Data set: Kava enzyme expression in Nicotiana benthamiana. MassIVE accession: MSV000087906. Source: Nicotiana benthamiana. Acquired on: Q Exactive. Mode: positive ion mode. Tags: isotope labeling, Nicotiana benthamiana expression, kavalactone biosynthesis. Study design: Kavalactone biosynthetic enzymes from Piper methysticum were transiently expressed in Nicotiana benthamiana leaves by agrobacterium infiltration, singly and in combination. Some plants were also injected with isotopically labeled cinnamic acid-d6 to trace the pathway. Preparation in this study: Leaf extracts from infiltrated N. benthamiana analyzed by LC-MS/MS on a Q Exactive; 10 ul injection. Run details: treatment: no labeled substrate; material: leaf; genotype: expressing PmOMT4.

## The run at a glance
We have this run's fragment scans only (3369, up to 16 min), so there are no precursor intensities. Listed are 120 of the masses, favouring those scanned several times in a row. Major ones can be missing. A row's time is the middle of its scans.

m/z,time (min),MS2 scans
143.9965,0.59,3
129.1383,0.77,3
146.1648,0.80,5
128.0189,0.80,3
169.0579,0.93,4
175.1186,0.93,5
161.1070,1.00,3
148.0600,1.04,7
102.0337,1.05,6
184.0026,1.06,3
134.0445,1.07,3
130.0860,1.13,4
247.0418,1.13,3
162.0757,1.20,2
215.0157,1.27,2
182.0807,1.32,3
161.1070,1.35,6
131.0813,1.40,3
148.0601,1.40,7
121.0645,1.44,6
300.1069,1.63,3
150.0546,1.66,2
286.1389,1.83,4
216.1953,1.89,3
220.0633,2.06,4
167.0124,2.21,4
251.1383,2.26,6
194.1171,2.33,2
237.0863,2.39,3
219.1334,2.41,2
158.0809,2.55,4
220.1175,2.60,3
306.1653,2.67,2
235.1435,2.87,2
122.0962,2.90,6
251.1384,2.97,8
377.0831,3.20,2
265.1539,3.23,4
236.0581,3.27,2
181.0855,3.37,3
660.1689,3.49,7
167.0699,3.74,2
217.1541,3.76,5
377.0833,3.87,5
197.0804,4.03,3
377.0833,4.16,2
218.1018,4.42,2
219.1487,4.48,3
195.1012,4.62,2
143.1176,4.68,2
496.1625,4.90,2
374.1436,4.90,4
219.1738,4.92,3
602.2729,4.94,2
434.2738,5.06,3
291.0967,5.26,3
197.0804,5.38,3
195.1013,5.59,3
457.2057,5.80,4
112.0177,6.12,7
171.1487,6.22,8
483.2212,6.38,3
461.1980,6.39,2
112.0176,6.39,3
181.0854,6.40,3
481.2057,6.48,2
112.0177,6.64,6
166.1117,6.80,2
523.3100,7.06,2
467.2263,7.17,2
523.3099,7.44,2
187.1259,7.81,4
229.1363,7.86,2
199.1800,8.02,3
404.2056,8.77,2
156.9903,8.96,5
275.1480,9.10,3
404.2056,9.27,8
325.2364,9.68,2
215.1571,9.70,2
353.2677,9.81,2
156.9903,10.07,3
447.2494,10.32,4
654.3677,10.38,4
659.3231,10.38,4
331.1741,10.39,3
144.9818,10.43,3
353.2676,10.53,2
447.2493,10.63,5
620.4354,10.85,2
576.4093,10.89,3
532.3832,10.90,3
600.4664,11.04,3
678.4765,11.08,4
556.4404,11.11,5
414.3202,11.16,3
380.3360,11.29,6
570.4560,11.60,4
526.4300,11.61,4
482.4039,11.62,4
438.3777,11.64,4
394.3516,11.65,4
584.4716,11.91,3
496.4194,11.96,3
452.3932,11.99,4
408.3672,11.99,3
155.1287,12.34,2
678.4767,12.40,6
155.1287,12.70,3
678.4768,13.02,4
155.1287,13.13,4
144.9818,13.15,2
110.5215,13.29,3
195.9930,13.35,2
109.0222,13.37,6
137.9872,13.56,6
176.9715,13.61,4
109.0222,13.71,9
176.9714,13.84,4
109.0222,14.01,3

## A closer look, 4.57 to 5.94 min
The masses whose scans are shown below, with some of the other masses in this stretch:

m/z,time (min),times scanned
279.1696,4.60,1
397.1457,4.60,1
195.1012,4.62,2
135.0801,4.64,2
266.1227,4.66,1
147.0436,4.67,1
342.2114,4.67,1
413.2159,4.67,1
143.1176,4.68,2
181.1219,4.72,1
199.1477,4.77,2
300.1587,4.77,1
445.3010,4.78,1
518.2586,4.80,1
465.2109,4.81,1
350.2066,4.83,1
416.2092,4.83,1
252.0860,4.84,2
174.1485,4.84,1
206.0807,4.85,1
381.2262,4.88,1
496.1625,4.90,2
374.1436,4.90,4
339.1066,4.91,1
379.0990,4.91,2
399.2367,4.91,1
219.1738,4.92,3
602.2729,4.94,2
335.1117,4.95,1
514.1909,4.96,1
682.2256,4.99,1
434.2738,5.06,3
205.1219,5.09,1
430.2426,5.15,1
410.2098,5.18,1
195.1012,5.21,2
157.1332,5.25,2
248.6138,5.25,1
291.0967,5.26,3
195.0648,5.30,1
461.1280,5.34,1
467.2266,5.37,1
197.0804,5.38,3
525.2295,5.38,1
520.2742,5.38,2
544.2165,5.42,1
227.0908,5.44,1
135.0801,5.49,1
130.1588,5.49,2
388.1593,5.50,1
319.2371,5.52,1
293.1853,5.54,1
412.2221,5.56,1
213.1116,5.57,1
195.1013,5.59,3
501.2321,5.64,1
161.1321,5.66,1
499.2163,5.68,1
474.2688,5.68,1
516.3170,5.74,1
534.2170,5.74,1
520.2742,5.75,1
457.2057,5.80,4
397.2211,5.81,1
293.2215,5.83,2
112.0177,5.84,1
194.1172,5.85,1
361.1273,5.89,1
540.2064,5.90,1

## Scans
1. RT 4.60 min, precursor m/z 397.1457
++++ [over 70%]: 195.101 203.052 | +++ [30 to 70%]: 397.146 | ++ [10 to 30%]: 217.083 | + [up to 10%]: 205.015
Tentative composition C17H26NaO9+.
Assigned peaks: 397.146 C17H26NaO9+ (precursor) | 217.083 C11H14NaO3+ | 203.052 C6H12NaO6+ | 195.101 C11H15O3+

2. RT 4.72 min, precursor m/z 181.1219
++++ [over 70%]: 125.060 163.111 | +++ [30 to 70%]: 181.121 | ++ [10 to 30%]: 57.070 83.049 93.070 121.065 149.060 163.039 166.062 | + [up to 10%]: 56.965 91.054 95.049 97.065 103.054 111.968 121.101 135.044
Ion formula C11H17O2+; adduct and structure open.
Assigned peaks: 181.121 C11H17O2+ (precursor) | 163.111 C11H15O+ loss of H2O | 125.060 C7H9O2+ loss of C4H8 | 121.101 C9H13+ loss of C2H4O2 | 121.065 C8H9O+ loss of C3H8O | 103.054 C8H7+ | 97.065 C6H9O+ loss of C5H8O | 95.049 C6H7O+ loss of C5H10O | 93.070 C7H9+ loss of C4H8O2 | 91.054 C7H7+ loss of C4H10O2 | 83.049 C5H7O+ loss of C6H10O | 57.070 C4H9+

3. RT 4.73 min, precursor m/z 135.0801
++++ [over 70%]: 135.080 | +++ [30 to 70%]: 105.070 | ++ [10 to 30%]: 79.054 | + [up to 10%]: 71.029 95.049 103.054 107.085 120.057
Ion formula C9H11O+; adduct and structure open.
Assigned peaks: 135.080 C9H11O+ (precursor) | 120.057 C8H8O+• | 107.085 C8H11+ loss of CO | 105.070 C8H9+ loss of CH2O | 103.054 C8H7+ loss of CH4O | 95.049 C6H7O+ loss of C3H4 | 79.054 C6H7+ loss of C3H4O

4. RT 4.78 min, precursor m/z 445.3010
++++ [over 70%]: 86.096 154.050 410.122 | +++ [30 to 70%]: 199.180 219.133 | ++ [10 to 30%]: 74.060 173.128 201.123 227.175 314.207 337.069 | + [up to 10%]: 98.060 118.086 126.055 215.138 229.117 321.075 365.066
Ion C21H41N4O6+, likely [M+H]+ of C21H40N4O6; structure open.
Assigned peaks: 314.207 C15H28N3O4+ | 229.117 C10H17N2O4+ | 227.175 C12H23N2O2+ | 219.133 C9H19N2O4+ | 215.138 C10H19N2O3+ | 201.123 C9H17N2O3+ | 199.180 C11H23N2O+ | 173.128 C8H17N2O2+ | 154.050 C7H8NO3+ | 126.055 C6H8NO2+ | 118.086 C5H12NO2+ | 98.060 C5H8NO+ | 86.096 C5H12N+ | 74.060 C3H8NO+

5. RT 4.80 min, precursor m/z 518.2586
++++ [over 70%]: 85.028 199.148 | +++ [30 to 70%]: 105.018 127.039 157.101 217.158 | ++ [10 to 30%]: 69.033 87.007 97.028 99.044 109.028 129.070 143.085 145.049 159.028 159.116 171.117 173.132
Ion formula C24H40NO11+; adduct and structure open. Class: Prenol lipids.
Assigned peaks: 217.158 C15H21O+ | 199.148 C15H19+ | 173.132 C13H17+ | 171.117 C13H15+ | 159.116 C12H15+ | 159.028 C6H7O5+ | 157.101 C12H13+ | 145.049 C6H9O4+ | 143.085 C11H11+ | 129.070 C10H9+ | 127.039 C6H7O3+ | 109.028 C6H5O2+ | 105.018 C3H5O4+ | 99.044 C5H7O2+ | 97.028 C5H5O2+ | 87.007 C3H3O3+ | 85.028 C4H5O2+ | 69.033 C4H5O+

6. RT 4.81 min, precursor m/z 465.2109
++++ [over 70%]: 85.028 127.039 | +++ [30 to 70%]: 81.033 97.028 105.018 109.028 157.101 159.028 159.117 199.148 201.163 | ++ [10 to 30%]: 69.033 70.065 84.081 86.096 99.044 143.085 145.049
By mass alone: 159.117 C12H15+, 159.028 C6H7O5+, 157.101 C12H13+, 145.049 C6H9O4+, 143.085 C11H11+, 127.039 C6H7O3+, 109.028 C6H5O2+, 105.018 C3H5O4+, 99.044 C5H7O2+, 97.028 C5H5O2+, 86.096 C5H12N+, 85.028 C4H5O2+, 84.081 C5H10N+, 81.033 C5H5O+, 70.065 C4H8N+, 69.033 C4H5O+.

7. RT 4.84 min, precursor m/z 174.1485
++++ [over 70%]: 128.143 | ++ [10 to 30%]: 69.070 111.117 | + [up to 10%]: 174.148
Ion C9H20NO2+, likely [M+H]+ of C9H19NO2; structure open.
Assigned peaks: 174.148 C9H20NO2+ (precursor) | 128.143 C8H18N+ loss of CH2O2 | 111.117 C8H15+ loss of CH5NO2 | 69.070 C5H9+
Chance of each structure for C9H19NO2 [M+H]+: 2-Amino-7-methyloctanoic acid, CC(C)CCCCC(N)C(=O)O: 0.07 | 2-Aminononanoic acid, CCCCCCCC(N)C(=O)O: 0.06 | something else: 0.87

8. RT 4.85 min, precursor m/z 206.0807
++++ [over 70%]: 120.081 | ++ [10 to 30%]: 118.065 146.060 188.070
Ion formula C11H12NO3+; adduct and structure open. May be an in-source fragment.
Assigned peaks: 188.070 C11H10NO2+ loss of H2O | 146.060 C9H8NO+ loss of C2H4O2 | 120.081 C8H10N+ loss of C3H2O3 | 118.065 C8H8N+ loss of C3H4O3

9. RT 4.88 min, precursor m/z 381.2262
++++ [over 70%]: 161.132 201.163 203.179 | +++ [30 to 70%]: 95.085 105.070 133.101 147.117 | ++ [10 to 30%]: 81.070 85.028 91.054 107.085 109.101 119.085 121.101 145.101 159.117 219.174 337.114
Ion formula C21H33O6+; adduct and structure open.
Assigned peaks: 219.174 C15H23O+ | 203.179 C15H23+ | 201.163 C15H21+ | 161.132 C12H17+ | 159.117 C12H15+ | 147.117 C11H15+ | 145.101 C11H13+ | 133.101 C10H13+ | 121.101 C9H13+ | 119.085 C9H11+ | 109.101 C8H13+ | 107.085 C8H11+ | 105.070 C8H9+ | 95.085 C7H11+ | 91.054 C7H7+ | 85.028 C4H5O2+ | 81.070 C6H9+

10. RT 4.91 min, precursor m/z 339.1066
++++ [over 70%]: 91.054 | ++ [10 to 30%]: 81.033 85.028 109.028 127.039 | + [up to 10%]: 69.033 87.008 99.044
Ion formula C16H19O8+; adduct and structure open.
Assigned peaks: 127.039 C6H7O3+ | 109.028 C6H5O2+ | 99.044 C5H7O2+ | 91.054 C7H7+ | 87.008 C3H3O3+ | 85.028 C4H5O2+ | 81.033 C5H5O+ | 69.033 C4H5O+

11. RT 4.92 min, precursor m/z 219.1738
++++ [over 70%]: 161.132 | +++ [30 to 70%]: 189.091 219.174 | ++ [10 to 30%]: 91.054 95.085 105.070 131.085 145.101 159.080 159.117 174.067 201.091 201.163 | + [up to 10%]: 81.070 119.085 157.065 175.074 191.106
Ion formula C15H23O+; adduct and structure open.
Assigned peaks: 219.174 C15H23O+ (precursor) | 201.163 C15H21+ loss of H2O | 161.132 C12H17+ loss of C3H6O | 159.117 C12H15+ loss of C3H8O | 145.101 C11H13+ loss of C4H10O | 131.085 C10H11+ loss of C5H12O | 119.085 C9H11+ | 105.070 C8H9+ | 95.085 C7H11+ | 91.054 C7H7+ | 81.070 C6H9+

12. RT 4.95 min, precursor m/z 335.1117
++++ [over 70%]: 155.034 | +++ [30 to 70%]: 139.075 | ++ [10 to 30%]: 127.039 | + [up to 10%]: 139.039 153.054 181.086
Ion formula C17H19O7+; adduct and structure open.
Assigned peaks: 181.086 C10H13O3+ | 155.034 C7H7O4+ | 153.054 C8H9O3+ | 139.075 C8H11O2+ | 139.039 C7H7O3+ | 127.039 C6H7O3+

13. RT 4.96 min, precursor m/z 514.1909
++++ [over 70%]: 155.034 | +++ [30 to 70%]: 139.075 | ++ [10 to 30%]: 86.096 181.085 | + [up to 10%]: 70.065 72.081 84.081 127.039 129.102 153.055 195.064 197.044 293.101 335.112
Ion C23H32NO12+, likely [M+NH4]+ of C23H28O12; structure open.
Assigned peaks: 335.112 C17H19O7+ | 293.101 C15H17O6+ | 197.044 C9H9O5+ | 195.064 C10H11O4+ | 181.085 C10H13O3+ | 155.034 C7H7O4+ | 153.055 C8H9O3+ | 139.075 C8H11O2+ | 127.039 C6H7O3+

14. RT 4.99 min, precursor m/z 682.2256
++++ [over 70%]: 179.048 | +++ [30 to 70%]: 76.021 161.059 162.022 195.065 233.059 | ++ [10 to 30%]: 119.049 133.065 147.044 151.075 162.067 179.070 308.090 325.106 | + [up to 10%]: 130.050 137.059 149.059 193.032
Ion formula C30H40N3O13S+; adduct and structure open.
Assigned peaks: 195.065 C10H11O4+ | 193.032 C10H9O2S+ | 179.070 C10H11O3+ | 162.067 C10H10O2+• | 162.022 C5H8NO3S+ | 161.059 C10H9O2+ | 151.075 C9H11O2+ | 149.059 C9H9O2+ | 147.044 C9H7O2+ | 137.059 C8H9O2+ | 133.065 C9H9O+ | 130.050 C5H8NO3+ | 119.049 C8H7O+ | 76.021 C2H6NS+

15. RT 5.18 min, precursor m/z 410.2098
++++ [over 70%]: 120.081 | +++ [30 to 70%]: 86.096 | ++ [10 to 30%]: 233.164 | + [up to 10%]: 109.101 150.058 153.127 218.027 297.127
Ion C20H32N3O4S+, likely [M+H]+ of C20H31N3O4S; structure open. Class: Polypeptides.
Assigned peaks: 233.164 C14H21N2O+ | 218.027 C11H8NO2S+ | 153.127 C10H17O+ | 150.058 C5H12NO2S+ | 120.081 C8H10N+ | 109.101 C8H13+ | 86.096 C5H12N+
Chance of each structure for C20H31N3O4S [M+H]+: Leu-Phe-Met, CSCCC(NC(=O)C(Cc1ccccc1)NC(=O)C(N)CC(C)C)C(=O)O: 0.06 | Ile-Phe-Met, CCC(C)C(N)C(=O)NC(Cc1ccccc1)C(=O)NC(CCSC)C(=O)O: 0.06 | something else: 0.88

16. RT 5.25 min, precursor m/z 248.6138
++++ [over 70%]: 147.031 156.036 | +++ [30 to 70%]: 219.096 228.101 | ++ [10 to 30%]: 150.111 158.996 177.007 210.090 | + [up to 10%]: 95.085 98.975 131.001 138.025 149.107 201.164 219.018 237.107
No annotation.

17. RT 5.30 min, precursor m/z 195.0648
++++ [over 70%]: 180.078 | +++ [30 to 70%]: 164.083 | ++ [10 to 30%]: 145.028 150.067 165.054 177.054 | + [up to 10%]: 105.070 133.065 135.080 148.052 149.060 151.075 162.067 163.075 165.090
Ion formula C10H11O4+; adduct and structure open.

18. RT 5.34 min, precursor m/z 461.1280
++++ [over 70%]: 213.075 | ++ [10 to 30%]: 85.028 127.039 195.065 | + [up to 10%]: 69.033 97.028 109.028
Ion formula C19H25O13+; adduct and structure open. Class: Organooxygen compounds.
Assigned peaks: 213.075 C10H13O5+ | 195.065 C10H11O4+ | 127.039 C6H7O3+ | 109.028 C6H5O2+ | 97.028 C5H5O2+ | 85.028 C4H5O2+ | 69.033 C4H5O+

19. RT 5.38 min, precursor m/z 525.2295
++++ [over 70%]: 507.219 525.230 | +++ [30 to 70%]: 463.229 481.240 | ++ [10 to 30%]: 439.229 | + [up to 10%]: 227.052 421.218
Ion C24H38NaO11+, likely [M+Na]+ of C24H38O11; structure open.
Assigned peaks: 525.230 C24H38NaO11+ (precursor) | 507.219 C24H36NaO10+ loss of H2O | 481.240 C23H38NaO9+ loss of CO2 | 463.229 C23H36NaO8+ loss of CH2O3 | 439.229 C21H36NaO8+ loss of C3H2O3 | 421.218 C21H34NaO7+ | 227.052 C8H12NaO6+

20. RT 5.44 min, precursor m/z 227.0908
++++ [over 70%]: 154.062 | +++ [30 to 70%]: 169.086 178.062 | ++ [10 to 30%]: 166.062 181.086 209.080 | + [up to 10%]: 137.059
Ion C11H15O5+, likely [M+H]+ of C11H14O5; structure open.
Assigned peaks: 209.080 C11H13O4+ loss of H2O | 181.086 C10H13O3+ loss of CH2O2 | 178.062 C10H10O3+• | 169.086 C9H13O3+ loss of C2H2O2 | 166.062 C9H10O3+• | 154.062 C8H10O3+• | 137.059 C8H9O2+ loss of C3H6O3
Chance of each structure for C11H14O5 [M+H]+: 2-hydroxy-1-(3,4,5-trimethoxyphenyl)ethanone, COc1cc(C(=O)CO)cc(OC)c1OC: 0.33 | COc1cc(C(=O)CO)c(C)c(O)c1OC: 0.03 | something else: 0.64

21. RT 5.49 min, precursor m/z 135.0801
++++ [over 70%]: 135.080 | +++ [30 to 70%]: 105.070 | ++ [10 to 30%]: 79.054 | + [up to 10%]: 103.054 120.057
Ion formula C9H11O+; adduct and structure open.
Assigned peaks: 135.080 C9H11O+ (precursor) | 120.057 C8H8O+• | 105.070 C8H9+ loss of CH2O | 103.054 C8H7+ loss of CH4O | 79.054 C6H7+ loss of C3H4O

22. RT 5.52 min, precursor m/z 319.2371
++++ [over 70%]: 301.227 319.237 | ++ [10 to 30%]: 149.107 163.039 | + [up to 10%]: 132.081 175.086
Ion C19H31N2O2+, likely [M+H]+ of C19H30N2O2; structure open. Class: Pyridines and derivatives.
Assigned peaks: 319.237 C19H31N2O2+ (precursor) | 301.227 C19H29N2O+ loss of H2O | 175.086 C10H11N2O+ | 149.107 C9H13N2+ | 132.081 C9H10N+

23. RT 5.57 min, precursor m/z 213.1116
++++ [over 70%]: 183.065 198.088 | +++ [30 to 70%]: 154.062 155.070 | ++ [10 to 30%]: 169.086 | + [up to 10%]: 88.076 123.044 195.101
Ion C11H17O4+, likely [M+H]+ of C11H16O4; structure open.
Assigned peaks: 198.088 C10H14O4+• | 195.101 C11H15O3+ loss of H2O | 183.065 C9H11O4+ loss of C2H6 | 169.086 C9H13O3+ loss of C2H4O | 155.070 C8H11O3+ loss of C3H6O | 154.062 C8H10O3+• | 123.044 C7H7O2+ loss of C4H10O2
Chance of each structure for C11H16O4 [M+H]+: 2,3,4,5-tetramethoxytoluene, COc1cc(C)c(OC)c(OC)c1OC: 0.11 | 1-(3,4,5-trimethoxyphenyl)ethanol, COc1cc(C(C)O)cc(OC)c1OC: 0.04 | something else: 0.85

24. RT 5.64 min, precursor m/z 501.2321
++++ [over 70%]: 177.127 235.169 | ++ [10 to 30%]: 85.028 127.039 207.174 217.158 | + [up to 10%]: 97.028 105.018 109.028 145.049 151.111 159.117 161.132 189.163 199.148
Ion formula C24H37O11+; adduct and structure open.
Assigned peaks: 235.169 C15H23O2+ | 217.158 C15H21O+ | 207.174 C14H23O+ | 199.148 C15H19+ | 189.163 C14H21+ | 177.127 C12H17O+ | 161.132 C12H17+ | 159.117 C12H15+ | 151.111 C10H15O+ | 145.049 C6H9O4+ | 127.039 C6H7O3+ | 109.028 C6H5O2+ | 105.018 C3H5O4+ | 97.028 C5H5O2+ | 85.028 C4H5O2+

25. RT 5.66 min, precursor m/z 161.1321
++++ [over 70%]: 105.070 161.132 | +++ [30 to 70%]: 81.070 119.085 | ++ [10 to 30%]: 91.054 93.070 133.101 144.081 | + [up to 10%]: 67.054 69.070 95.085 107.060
Ion formula C12H17+; adduct and structure open.
Assigned peaks: 161.132 C12H17+ (precursor) | 133.101 C10H13+ loss of C2H4 | 119.085 C9H11+ loss of C3H6 | 105.070 C8H9+ loss of C4H8 | 95.085 C7H11+ loss of C5H6 | 93.070 C7H9+ loss of C5H8 | 91.054 C7H7+ loss of C5H10 | 81.070 C6H9+ loss of C6H8 | 69.070 C5H9+ loss of C7H8 | 67.054 C5H7+ loss of C7H10

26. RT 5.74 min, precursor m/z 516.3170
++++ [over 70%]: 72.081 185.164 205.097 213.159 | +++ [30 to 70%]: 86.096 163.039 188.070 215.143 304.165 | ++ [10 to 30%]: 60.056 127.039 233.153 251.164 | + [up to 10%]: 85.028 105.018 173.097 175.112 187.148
Ion C27H42N5O5+, likely [M+H]+ of C27H41N5O5; structure open.
Assigned peaks: 304.165 C16H22N3O3+ | 251.164 C15H23O3+ | 233.153 C15H21O2+ | 215.143 C15H19O+ | 213.159 C11H21N2O2+ | 205.097 C11H13N2O2+ | 188.070 C11H10NO2+ | 187.148 C14H19+ | 185.164 C10H21N2O+ | 175.112 C12H15O+ | 173.097 C12H13O+ | 163.039 C9H7O3+ | 127.039 C6H7O3+ | 105.018 C3H5O4+ | 86.096 C5H12N+ | 85.028 C4H5O2+ | 72.081 C4H10N+

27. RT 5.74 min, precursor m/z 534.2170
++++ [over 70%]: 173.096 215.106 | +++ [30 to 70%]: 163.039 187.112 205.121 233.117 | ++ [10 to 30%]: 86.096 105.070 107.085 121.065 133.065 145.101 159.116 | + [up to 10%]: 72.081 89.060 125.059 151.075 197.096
Ion formula C23H36NO13+; adduct and structure open.
Assigned peaks: 233.117 C14H17O3+ | 215.106 C14H15O2+ | 205.121 C13H17O2+ | 197.096 C14H13O+ | 187.112 C13H15O+ | 173.096 C12H13O+ | 163.039 C9H7O3+ | 159.116 C12H15+ | 151.075 C9H11O2+ | 145.101 C11H13+ | 133.065 C9H9O+ | 125.059 C7H9O2+ | 121.065 C8H9O+ | 107.085 C8H11+ | 105.070 C8H9+ | 89.060 C4H9O2+

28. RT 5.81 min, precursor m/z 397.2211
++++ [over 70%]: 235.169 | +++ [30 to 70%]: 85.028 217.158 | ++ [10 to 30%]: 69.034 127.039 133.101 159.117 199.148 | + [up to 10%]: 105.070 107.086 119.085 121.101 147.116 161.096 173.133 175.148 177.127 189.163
Ion C21H33O7+, likely [M+H]+ of C21H32O7; structure open.
Assigned peaks: 235.169 C15H23O2+ | 217.158 C15H21O+ | 199.148 C15H19+ | 189.163 C14H21+ | 177.127 C12H17O+ | 175.148 C13H19+ | 173.133 C13H17+ | 161.096 C11H13O+ | 159.117 C12H15+ | 147.116 C11H15+ | 133.101 C10H13+ | 127.039 C6H7O3+ | 121.101 C9H13+ | 119.085 C9H11+ | 107.086 C8H11+ | 105.070 C8H9+ | 85.028 C4H5O2+ | 69.034 C4H5O+

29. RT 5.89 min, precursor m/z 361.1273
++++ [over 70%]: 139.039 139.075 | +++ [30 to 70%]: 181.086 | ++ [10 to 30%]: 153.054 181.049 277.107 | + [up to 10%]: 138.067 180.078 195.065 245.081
Ion C19H21O7+, likely [M+H]+ of C19H20O7; structure open.
Assigned peaks: 277.107 C15H17O5+ loss of C4H4O2 | 245.081 C14H13O4+ | 195.065 C10H11O4+ | 181.086 C10H13O3+ | 181.049 C9H9O4+ | 153.054 C8H9O3+ | 139.075 C8H11O2+ | 139.039 C7H7O3+

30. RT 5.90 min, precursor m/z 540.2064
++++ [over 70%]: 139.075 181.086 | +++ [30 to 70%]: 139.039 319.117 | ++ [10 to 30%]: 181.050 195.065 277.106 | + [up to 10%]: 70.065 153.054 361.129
Ion C25H34NO12+, likely [M+NH4]+ of C25H30O12; structure open.
Assigned peaks: 319.117 C17H19O6+ | 277.106 C15H17O5+ | 195.065 C10H11O4+ | 181.086 C10H13O3+ | 181.050 C9H9O4+ | 153.054 C8H9O3+ | 139.075 C8H11O2+ | 139.039 C7H7O3+

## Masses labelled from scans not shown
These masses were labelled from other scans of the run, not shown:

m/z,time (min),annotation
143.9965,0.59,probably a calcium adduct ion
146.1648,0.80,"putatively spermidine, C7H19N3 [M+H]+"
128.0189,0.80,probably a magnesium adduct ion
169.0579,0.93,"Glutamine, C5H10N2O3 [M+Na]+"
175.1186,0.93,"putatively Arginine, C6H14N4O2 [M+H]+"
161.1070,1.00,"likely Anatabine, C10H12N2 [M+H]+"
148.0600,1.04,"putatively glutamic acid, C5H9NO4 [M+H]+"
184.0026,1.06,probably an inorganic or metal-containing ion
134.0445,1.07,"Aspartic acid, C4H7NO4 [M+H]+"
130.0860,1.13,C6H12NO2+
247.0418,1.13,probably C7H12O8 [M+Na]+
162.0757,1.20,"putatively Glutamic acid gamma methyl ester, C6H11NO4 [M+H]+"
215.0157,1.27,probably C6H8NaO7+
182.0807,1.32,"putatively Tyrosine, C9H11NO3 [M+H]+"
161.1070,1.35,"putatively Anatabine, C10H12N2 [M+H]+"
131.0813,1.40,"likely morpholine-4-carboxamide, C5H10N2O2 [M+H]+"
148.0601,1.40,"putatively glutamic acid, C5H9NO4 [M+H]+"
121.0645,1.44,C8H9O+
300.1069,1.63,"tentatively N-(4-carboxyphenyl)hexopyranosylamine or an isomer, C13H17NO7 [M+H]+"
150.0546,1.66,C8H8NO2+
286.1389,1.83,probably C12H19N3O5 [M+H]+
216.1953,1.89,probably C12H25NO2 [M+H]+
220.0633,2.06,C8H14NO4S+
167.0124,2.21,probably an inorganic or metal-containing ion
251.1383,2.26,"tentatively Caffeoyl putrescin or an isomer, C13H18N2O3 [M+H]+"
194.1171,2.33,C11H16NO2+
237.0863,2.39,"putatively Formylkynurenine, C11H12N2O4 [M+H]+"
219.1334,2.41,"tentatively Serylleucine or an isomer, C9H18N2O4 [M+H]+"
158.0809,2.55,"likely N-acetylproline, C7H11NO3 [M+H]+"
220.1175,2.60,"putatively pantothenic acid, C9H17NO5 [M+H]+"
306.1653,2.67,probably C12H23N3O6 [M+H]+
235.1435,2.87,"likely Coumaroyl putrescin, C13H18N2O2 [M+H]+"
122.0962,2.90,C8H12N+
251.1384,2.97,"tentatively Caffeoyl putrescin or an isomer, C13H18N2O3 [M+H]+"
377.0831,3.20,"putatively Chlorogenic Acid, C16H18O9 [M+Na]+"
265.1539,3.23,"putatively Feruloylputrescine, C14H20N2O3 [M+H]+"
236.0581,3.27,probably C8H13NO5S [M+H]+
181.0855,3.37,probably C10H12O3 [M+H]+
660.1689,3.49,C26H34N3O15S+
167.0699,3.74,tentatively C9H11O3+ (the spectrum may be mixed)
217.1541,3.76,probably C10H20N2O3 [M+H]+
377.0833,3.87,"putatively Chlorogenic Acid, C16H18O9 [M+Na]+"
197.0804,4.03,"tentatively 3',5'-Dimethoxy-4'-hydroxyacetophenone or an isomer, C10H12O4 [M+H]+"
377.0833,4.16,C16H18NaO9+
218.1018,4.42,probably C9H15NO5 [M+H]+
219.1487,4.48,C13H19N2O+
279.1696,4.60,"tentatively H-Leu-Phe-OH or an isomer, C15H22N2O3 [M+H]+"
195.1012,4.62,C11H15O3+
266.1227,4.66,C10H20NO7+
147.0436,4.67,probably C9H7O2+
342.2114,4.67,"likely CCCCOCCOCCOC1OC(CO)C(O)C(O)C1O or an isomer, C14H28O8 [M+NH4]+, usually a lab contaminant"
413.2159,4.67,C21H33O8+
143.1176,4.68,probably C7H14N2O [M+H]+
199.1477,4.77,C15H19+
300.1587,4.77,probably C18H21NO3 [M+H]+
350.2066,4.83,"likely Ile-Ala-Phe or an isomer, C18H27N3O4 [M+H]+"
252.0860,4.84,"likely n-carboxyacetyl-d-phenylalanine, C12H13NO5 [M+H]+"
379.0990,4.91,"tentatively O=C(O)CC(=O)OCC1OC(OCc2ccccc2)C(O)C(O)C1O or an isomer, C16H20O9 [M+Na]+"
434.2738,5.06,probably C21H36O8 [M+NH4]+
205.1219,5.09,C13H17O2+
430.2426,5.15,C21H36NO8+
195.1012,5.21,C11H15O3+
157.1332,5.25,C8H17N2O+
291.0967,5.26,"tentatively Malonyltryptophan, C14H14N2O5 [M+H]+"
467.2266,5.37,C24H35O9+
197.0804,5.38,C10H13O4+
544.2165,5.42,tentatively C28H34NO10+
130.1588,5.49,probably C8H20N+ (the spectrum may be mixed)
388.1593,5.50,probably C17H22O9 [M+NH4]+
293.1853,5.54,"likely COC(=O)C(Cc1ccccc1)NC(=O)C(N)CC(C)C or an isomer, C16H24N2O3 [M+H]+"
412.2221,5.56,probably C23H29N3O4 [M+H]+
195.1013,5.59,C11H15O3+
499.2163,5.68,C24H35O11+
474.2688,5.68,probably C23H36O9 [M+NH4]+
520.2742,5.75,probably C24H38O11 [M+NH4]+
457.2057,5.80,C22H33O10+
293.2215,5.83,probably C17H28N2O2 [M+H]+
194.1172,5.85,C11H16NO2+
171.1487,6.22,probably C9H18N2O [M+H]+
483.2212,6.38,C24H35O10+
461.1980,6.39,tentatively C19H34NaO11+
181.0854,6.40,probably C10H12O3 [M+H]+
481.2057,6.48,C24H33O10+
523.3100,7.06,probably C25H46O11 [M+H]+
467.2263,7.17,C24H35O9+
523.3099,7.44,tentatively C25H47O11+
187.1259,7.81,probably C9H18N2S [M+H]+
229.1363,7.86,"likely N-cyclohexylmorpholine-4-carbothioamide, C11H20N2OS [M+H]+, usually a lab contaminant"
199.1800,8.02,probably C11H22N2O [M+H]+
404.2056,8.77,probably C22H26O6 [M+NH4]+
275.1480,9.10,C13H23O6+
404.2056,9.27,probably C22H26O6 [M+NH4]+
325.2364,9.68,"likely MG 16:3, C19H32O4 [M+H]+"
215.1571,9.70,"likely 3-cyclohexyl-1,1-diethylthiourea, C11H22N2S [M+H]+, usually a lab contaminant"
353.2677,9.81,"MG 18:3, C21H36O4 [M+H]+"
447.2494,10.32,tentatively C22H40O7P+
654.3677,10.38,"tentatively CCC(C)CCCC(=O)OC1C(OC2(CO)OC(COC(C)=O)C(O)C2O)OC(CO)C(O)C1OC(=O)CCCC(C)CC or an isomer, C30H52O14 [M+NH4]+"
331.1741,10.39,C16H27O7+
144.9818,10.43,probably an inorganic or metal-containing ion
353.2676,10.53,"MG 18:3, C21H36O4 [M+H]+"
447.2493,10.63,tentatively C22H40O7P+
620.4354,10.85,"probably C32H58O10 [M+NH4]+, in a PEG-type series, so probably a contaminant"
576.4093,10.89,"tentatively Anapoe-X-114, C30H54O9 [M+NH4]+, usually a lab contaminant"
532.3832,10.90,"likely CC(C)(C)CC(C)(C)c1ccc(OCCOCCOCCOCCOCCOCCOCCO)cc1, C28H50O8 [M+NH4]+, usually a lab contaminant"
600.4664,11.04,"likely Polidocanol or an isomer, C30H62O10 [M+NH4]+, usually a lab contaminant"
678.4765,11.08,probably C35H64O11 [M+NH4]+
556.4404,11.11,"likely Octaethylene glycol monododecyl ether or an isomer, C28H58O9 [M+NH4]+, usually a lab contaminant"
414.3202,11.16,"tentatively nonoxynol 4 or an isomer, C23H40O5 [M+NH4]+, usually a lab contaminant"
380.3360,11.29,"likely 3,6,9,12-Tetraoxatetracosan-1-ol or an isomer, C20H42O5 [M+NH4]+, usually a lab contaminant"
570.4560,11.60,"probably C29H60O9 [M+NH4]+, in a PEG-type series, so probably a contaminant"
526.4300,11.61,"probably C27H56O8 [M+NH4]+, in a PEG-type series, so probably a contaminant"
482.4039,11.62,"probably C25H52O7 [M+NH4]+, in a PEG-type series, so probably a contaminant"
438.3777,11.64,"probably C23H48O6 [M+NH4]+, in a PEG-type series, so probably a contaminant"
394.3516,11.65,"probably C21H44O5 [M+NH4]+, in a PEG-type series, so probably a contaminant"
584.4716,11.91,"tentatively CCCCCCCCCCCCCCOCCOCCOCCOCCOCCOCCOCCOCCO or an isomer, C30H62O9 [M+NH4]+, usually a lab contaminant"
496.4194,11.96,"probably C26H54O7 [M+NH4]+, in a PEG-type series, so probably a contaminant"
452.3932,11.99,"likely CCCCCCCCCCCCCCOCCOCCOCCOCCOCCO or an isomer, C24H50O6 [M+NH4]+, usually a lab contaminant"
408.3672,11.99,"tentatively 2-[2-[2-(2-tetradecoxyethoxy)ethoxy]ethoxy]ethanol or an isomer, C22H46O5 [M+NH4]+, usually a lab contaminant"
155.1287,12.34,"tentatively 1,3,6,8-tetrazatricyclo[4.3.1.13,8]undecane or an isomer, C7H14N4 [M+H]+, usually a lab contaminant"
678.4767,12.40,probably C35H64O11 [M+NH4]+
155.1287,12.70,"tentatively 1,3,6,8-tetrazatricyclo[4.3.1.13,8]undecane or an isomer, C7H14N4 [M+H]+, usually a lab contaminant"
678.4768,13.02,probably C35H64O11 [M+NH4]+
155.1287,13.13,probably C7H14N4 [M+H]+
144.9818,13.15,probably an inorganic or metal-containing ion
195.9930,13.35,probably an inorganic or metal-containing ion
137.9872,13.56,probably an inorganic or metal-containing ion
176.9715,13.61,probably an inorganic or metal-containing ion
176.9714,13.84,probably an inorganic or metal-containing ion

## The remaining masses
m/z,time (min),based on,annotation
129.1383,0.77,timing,probably [M+H-NH3]+ of the molecule that gives 146.1648 (putatively spermidine)
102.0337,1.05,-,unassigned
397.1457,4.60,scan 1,tentatively C17H26NaO9+
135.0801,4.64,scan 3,C9H11O+
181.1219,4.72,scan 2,C11H17O2+
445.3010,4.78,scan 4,probably C21H40N4O6 [M+H]+
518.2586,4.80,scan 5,C24H40NO11+
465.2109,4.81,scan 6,unassigned
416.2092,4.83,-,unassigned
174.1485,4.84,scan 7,probably C9H19NO2 [M+H]+
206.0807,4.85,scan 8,C11H12NO3+
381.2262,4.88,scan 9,C21H33O6+
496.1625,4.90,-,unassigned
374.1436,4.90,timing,probably [M+NH4]+ of the molecule that gives 379.0990 (tentatively O=C(O)CC(=O)OCC1OC(OCc2ccccc2)C(O)C(O)C1O or an isomer)
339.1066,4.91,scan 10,C16H19O8+
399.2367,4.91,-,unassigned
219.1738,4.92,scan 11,C15H23O+
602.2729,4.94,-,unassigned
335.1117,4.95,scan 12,C17H19O7+
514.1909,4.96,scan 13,probably C23H28O12 [M+NH4]+
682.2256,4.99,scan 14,C30H40N3O13S+
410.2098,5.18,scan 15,probably C20H31N3O4S [M+H]+
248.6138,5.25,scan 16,unassigned
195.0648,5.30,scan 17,probably C10H11O4+
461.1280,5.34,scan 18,C19H25O13+
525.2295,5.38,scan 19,probably C24H38O11 [M+Na]+
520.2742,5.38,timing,probably [M+NH4]+ of the molecule that gives 525.2295 (C24H38O11)
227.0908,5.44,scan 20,probably C11H14O5 [M+H]+
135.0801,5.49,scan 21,C9H11O+
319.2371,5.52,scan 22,probably C19H30N2O2 [M+H]+
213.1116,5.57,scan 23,probably C11H16O4 [M+H]+
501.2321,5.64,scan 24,C24H37O11+
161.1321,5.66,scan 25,C12H17+
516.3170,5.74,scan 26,probably C27H41N5O5 [M+H]+
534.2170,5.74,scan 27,C23H36NO13+
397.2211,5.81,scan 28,probably C21H32O7 [M+H]+
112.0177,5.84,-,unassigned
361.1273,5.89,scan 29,probably C19H20O7 [M+H]+
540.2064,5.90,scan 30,probably C25H30O12 [M+NH4]+
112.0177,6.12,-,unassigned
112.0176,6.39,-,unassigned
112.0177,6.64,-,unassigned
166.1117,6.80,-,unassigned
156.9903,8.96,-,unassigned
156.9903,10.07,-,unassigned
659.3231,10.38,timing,probably [M+Na]+ of the molecule that gives 654.3677 (C30H52O14)
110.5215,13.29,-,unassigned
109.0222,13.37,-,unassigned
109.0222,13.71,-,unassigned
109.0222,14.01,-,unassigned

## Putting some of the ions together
- At 0.80 min, 2 masses probably come from one molecule, putatively spermidine (C7H19N3): 146.1648 [M+H]+ and 129.1383 [M+H-NH3]+.
- At 4.91 min, 2 masses probably come from one molecule, tentatively O=C(O)CC(=O)OCC1OC(OCc2ccccc2)C(O)C(O)C1O or an isomer (C16H20O9): 379.0990 [M+Na]+ and 374.1436 [M+NH4]+.
- At 5.38 min, 2 masses probably come from one molecule, C24H38O11: 525.2295 [M+Na]+ and 520.2742 [M+NH4]+.
- At 10.38 min, 2 masses probably come from one molecule, tentatively CCC(C)CCCC(=O)OC1C(OC2(CO)OC(COC(C)=O)C(O)C2O)OC(CO)C(O)C1OC(=O)CCCC(C)CC or an isomer (C30H52O14): 654.3677 [M+NH4]+ and 659.3231 [M+Na]+.